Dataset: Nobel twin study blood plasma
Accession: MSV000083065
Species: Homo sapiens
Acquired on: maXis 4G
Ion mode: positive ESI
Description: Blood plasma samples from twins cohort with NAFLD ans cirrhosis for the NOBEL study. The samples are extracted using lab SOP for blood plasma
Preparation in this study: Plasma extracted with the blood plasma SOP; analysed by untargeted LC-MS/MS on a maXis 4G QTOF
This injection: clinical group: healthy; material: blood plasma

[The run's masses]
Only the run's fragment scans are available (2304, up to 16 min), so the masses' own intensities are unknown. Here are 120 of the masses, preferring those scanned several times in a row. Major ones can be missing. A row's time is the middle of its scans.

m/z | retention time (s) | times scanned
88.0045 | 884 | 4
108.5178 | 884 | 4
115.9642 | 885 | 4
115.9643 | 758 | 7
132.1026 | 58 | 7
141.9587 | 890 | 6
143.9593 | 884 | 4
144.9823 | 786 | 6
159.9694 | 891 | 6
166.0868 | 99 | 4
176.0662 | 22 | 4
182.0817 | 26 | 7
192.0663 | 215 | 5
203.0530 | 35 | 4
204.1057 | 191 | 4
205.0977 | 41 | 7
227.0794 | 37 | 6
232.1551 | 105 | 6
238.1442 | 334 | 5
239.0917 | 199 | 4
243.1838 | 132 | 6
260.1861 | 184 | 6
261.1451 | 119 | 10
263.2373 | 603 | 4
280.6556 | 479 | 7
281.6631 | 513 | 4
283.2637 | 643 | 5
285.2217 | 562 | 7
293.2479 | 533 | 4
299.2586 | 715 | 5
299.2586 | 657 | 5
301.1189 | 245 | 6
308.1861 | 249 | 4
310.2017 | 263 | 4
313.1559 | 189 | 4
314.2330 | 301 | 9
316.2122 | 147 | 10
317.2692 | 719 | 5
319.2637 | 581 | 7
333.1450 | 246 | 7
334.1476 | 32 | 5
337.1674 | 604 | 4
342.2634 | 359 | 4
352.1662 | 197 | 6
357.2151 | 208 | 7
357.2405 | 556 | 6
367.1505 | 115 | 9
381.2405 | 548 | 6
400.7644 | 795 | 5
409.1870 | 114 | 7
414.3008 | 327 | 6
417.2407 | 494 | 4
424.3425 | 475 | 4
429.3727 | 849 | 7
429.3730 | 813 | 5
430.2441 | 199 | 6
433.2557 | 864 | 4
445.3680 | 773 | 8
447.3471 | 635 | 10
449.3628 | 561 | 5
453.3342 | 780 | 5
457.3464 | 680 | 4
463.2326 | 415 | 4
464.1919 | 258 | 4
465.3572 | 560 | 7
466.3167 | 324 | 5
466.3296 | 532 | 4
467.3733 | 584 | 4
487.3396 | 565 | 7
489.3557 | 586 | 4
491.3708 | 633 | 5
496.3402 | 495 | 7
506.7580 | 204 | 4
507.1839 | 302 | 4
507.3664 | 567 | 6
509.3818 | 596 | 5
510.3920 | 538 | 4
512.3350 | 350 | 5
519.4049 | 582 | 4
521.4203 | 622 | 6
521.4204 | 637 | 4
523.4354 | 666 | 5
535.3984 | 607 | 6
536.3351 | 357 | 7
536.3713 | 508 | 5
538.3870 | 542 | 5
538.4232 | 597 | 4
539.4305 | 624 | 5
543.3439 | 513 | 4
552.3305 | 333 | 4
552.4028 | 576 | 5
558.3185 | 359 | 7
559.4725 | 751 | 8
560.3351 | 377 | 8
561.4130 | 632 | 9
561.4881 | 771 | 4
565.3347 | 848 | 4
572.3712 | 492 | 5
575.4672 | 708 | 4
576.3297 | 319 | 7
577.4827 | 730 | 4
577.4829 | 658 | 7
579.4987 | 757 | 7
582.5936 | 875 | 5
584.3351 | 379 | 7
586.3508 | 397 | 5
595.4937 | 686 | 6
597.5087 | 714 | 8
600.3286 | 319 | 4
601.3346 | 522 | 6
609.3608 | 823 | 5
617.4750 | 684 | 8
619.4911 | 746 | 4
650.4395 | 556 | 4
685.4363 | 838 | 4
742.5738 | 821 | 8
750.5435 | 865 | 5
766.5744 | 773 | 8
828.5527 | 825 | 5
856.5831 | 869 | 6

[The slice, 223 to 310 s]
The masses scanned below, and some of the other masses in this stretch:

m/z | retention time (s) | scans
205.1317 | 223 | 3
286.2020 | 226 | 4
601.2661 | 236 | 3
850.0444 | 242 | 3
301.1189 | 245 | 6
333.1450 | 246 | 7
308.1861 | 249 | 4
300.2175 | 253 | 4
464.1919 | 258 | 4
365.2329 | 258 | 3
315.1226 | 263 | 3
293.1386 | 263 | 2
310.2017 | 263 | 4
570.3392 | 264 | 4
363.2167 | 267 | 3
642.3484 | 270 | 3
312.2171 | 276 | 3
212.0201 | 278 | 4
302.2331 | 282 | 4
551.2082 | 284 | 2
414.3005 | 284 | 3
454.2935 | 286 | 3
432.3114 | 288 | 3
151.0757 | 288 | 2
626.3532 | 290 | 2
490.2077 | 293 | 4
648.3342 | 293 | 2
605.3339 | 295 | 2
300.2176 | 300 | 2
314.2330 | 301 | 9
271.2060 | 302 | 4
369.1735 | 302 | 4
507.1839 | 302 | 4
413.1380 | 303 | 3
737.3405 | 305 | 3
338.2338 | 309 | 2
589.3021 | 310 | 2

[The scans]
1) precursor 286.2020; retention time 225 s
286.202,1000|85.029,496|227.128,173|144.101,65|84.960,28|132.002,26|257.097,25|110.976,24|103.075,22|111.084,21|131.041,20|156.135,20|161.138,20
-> [M+H]+ of CAR 8:1, C15H27NO4 (rule-based lipid annotation). Double-bond position and branching are not determined.
Peak formulas, by exact mass:
- 286.202 C15H28NO4+ precursor
- 227.128 C12H19O4+ (loss of C3H9N)
- 103.075 C5H11O2+
- 85.029 C4H5O2+

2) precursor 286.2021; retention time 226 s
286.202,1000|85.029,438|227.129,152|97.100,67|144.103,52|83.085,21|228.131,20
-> CAR 8:1, C15H27NO4, [M+H]+; acylcarnitine by its class-specific fragments. The chain is known only by its carbons and double bonds.
Peak formulas, by exact mass:
- 286.202 C15H28NO4+ precursor
- 227.129 C12H19O4+ (loss of C3H9N)
- 85.029 C4H5O2+
- 83.085 C6H11+

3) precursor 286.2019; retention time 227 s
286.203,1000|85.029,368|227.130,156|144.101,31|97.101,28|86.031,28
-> Composition C15H28NO4+; not identified further. (p = 1.00). Class: Fatty Acyls.
Peak formulas, by exact mass:
- 286.203 C15H28NO4+ precursor
- 97.101 C7H13+
- 85.029 C4H5O2+

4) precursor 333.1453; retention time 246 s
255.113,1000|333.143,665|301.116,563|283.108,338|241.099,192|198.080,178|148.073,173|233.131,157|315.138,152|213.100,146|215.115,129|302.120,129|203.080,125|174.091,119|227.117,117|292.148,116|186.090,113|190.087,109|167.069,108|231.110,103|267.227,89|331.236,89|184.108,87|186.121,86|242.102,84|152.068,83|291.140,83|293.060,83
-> C17H21N2O5+; most likely C17H20N2O5 as [M+H]+. No structure assigned. (p = 0.91).
Peak formulas, by exact mass:
- 333.143 C17H21N2O5+ precursor
- 283.108 C16H15N2O3+
- 255.113 C15H15N2O2+ (loss of C2H6O3)
- 227.117 C11H17NO4+•
- 213.100 C10H15NO4+•
- 198.080 C12H10N2O+•
- 190.087 C11H12NO2+
- 174.091 C11H12NO+

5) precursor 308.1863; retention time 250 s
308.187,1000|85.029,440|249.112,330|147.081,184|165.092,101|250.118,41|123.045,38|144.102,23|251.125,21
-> Composition C17H26NO4+; not identified further. (p = 1.00).
Peak formulas, by exact mass:
- 308.187 C17H26NO4+ precursor
- 249.112 C14H17O4+ (loss of C3H9N)
- 165.092 C10H13O2+
- 147.081 C10H11O+
- 144.102 C7H14NO2+
- 123.045 C7H7O2+
- 85.029 C4H5O2+

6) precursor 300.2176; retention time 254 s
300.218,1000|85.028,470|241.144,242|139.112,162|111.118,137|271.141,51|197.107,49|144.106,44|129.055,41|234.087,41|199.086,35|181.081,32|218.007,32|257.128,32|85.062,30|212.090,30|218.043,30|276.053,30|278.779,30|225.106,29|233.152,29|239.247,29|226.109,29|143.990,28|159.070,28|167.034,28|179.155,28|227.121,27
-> Composition C16H30NO4+; not identified further. (p = 0.93). Class: Fatty Acyls.
Peak formulas, by exact mass:
- 300.218 C16H30NO4+ precursor
- 241.144 C13H21O4+ (loss of C3H9N)
- 139.112 C9H15O+
- 129.055 C6H9O3+
- 111.118 C8H15+
- 85.028 C4H5O2+

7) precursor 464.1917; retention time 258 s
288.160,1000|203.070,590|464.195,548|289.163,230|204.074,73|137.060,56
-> C23H30NO9+; most likely C23H29NO9 as [M+H]+. No structure assigned. (p = 0.94). Class: Organooxygen compounds.
Peak formulas, by exact mass:
- 464.195 C23H30NO9+ precursor
- 288.160 C17H22NO3+
- 203.070 C12H11O3+
- 137.060 C8H9O2+
Structure candidates for C23H29NO9 [M+H]+, most likely first:
- COc1cc(C=CC=CC(=O)N2CCCCC2)ccc1OC1OC(C(=O)O)C(O)C(O)C1O (in silico), p=0.20
- something else, p=0.80

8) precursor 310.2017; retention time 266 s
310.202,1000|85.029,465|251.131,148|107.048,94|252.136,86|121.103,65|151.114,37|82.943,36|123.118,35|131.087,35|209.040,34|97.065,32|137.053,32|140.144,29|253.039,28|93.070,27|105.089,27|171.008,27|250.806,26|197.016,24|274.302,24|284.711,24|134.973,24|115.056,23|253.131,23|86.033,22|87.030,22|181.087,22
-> Composition C17H28NO4+; not identified further. (p = 0.99).
Peak formulas, by exact mass:
- 310.202 C17H28NO4+ precursor
- 252.136 C14H20O4+•
- 181.087 C10H13O3+
- 140.144 C9H18N+
- 123.118 C9H15+
- 97.065 C6H9O+
- 93.070 C7H9+
- 85.029 C4H5O2+

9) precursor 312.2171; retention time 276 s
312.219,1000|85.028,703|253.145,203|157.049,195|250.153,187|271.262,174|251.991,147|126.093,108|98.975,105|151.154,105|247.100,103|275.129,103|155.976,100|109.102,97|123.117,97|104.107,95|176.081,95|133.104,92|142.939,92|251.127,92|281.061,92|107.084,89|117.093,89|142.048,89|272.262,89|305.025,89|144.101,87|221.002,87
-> Fragments are those of a acylcarnitine. Mass fits CAR 10:2, C17H29NO4, as [M+H]+.
Peak formulas, by exact mass:
- 312.219 C17H30NO4+ precursor
- 157.049 C7H9O4+
- 144.101 C7H14NO2+
- 123.117 C9H15+
- 109.102 C8H13+
- 104.107 C5H14NO+
- 85.028 C4H5O2+

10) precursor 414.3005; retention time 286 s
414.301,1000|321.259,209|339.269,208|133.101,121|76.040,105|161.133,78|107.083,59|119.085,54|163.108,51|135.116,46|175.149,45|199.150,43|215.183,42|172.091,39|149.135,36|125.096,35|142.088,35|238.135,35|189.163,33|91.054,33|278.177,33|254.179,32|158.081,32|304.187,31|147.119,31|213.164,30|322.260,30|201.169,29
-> Composition C26H40NO3+; not identified further. (p = 1.00). Class: Steroids and steroid derivatives.
Peak formulas, by exact mass:
- 414.301 C26H40NO3+ precursor
- 339.269 C24H35O+ (loss of C2H5NO2)
- 321.259 C24H33+ (loss of C2H7NO3)
- 238.135 C17H18O+•
- 213.164 C16H21+
- 175.149 C13H19+
- 161.133 C12H17+
- 158.081 C7H12NO3+
- 135.116 C10H15+
- 133.101 C10H13+
- 125.096 C8H13O+
- 119.085 C9H11+
- 91.054 C7H7+
- 76.040 C2H6NO2+

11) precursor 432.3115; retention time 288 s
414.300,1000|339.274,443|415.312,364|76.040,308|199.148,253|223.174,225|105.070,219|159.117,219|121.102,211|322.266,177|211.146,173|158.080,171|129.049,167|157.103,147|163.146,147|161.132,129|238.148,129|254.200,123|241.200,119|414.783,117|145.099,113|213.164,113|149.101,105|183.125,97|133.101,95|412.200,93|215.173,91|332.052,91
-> Composition C26H42NO4+; not identified further. (p = 1.00).
Peak formulas, by exact mass:
- 414.300 C26H40NO3+ (loss of H2O)
- 322.266 C24H34+•
- 213.164 C16H21+
- 199.148 C15H19+
- 161.132 C12H17+
- 159.117 C12H15+
- 133.101 C10H13+
- 121.102 C9H13+
- 105.070 C8H9+
- 76.040 C2H6NO2+

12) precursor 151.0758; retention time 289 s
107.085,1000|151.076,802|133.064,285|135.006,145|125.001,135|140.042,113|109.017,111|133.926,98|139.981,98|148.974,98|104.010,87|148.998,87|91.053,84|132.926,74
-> C9H11O2+; most likely C9H10O2 as [M+H]+. No structure assigned. (p = 0.95).
Peak formulas, by exact mass:
- 151.076 C9H11O2+ precursor
- 133.064 C9H9O+ (loss of H2O)
- 107.085 C8H11+ (loss of CO2)
Structure candidates for C9H10O2 [M+H]+, most likely first:
- Hydrocinnamic acid, O=C(O)CCc1ccccc1, p=0.29
- spiro[bicyclo[2.2.1]hept-2-ene-5,3'-oxetane]-2'-one, O=C1OCC12CC1C=CC2C1, p=0.04
- something else, p=0.67

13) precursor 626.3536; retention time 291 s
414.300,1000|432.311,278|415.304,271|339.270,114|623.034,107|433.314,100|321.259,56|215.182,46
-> C32H52NO11+; most likely C32H51NO11 as [M+H]+. No structure assigned. (p = 0.93). Class: Steroids and steroid derivatives.
Peak formulas, by exact mass:
- 432.311 C26H42NO4+
- 414.300 C26H40NO3+
- 339.270 C24H35O+
- 321.259 C24H33+
Structure candidates for C32H51NO11 [M+H]+, most likely first:
- Glycochenodeoxycholic acid 3-glucuronide, CC(CCC(=O)NCC(=O)O)C1CCC2C3C(O)CC4CC(OC5OC(C(=O)O)C(O)C(O)C5O)CCC4(C)C3CCC12C, p=0.14
- CC(CCC(=O)NCC(=O)O)C1CCC2C3CCC4CC(OC5OC(C(=O)O)C(O)C(O)C5O)CCC4(C)C3CC(O)C12C (in silico), p=0.08
- something else, p=0.78

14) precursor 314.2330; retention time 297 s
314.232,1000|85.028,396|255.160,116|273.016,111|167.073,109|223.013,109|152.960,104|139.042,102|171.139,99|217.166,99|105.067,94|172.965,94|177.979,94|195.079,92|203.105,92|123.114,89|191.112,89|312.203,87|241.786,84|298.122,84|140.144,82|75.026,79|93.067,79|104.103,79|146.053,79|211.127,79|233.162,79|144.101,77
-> [M+H]+ of CAR 10:1, C17H31NO4 (rule-based lipid annotation).
Peak formulas, by exact mass:
- 314.232 C17H32NO4+ precursor
- 255.160 C14H23O4+ (loss of C3H9N)
- 140.144 C9H18N+
- 85.028 C4H5O2+

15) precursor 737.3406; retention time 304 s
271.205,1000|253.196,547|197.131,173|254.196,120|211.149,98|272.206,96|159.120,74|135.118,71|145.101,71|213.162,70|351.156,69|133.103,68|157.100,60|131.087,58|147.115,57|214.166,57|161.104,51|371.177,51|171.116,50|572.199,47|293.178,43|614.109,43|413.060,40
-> Composition C38H57O10S2+; not identified further. (p = 0.96). Class: Steroids and steroid derivatives.
Peak formulas, by exact mass:
- 293.178 C14H29O4S+
- 271.205 C19H27O+
- 253.196 C19H25+
- 211.149 C16H19+
- 159.120 C9H19S+
- 145.101 C11H13+
- 135.118 C10H15+

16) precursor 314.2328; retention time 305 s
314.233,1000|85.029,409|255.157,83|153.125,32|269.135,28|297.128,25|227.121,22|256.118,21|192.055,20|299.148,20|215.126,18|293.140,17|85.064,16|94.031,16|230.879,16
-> Composition C17H32NO4+; not identified further. (p = 0.99).
Peak formulas, by exact mass:
- 314.233 C17H32NO4+ precursor
- 85.064 C5H9O+
- 85.029 C4H5O2+

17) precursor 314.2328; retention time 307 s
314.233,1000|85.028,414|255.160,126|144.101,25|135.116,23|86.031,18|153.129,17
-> Level 3: CAR 10:1 | C17H31NO4 | [M+H]+.
Peak formulas, by exact mass:
- 314.233 C17H32NO4+ precursor
- 255.160 C14H23O4+ (loss of C3H9N)
- 144.101 C7H14NO2+
- 85.028 C4H5O2+

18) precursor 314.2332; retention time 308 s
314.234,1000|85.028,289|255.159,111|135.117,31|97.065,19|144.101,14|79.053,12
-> acylcarnitine; CAR 10:1; C17H31NO4; [M+H]+.
Peak formulas, by exact mass:
- 314.234 C17H32NO4+ precursor
- 255.159 C14H23O4+ (loss of C3H9N)
- 144.101 C7H14NO2+
- 135.117 C10H15+
- 97.065 C6H9O+
- 85.028 C4H5O2+

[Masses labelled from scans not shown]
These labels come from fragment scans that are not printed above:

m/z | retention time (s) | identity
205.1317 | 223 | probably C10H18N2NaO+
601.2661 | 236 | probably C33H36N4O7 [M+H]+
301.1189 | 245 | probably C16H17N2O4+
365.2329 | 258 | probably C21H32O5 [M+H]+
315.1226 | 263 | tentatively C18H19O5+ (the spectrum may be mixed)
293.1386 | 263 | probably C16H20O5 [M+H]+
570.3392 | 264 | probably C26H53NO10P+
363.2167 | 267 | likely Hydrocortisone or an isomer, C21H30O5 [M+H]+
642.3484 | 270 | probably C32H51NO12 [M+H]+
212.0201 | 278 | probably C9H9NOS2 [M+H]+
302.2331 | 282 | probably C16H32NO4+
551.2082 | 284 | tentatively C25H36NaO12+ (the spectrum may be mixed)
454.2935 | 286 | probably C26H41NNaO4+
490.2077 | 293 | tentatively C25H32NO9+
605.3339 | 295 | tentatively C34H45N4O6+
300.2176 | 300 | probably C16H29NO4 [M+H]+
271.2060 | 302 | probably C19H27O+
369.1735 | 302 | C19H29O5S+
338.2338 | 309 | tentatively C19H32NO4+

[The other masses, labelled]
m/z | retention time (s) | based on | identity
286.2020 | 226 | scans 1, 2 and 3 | CAR 8:1, C15H27NO4 [M+H]+
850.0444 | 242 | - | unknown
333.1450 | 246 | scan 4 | probably C17H20N2O5 [M+H]+
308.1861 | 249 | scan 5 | C17H26NO4+
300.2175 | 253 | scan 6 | C16H30NO4+
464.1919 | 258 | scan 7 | probably C23H29NO9 [M+H]+
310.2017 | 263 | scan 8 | C17H28NO4+
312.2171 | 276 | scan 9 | CAR 10:2, C17H29NO4 [M+H]+
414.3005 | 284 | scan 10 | C26H40NO3+
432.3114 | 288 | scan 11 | C26H42NO4+
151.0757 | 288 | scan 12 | probably C9H10O2 [M+H]+
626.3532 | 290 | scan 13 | probably C32H51NO11 [M+H]+
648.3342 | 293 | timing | probably [M+Na]+ of the molecule that gives 626.3532 (C32H51NO11)
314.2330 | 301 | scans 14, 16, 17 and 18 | CAR 10:1, C17H31NO4 [M+H]+
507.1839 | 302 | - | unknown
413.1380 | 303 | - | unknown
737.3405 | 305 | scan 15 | C38H57O10S2+
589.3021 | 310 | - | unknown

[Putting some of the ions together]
- At 290 s, 2 masses probably come from one molecule, C32H51NO11: 626.3532 [M+H]+ and 648.3342 [M+Na]+.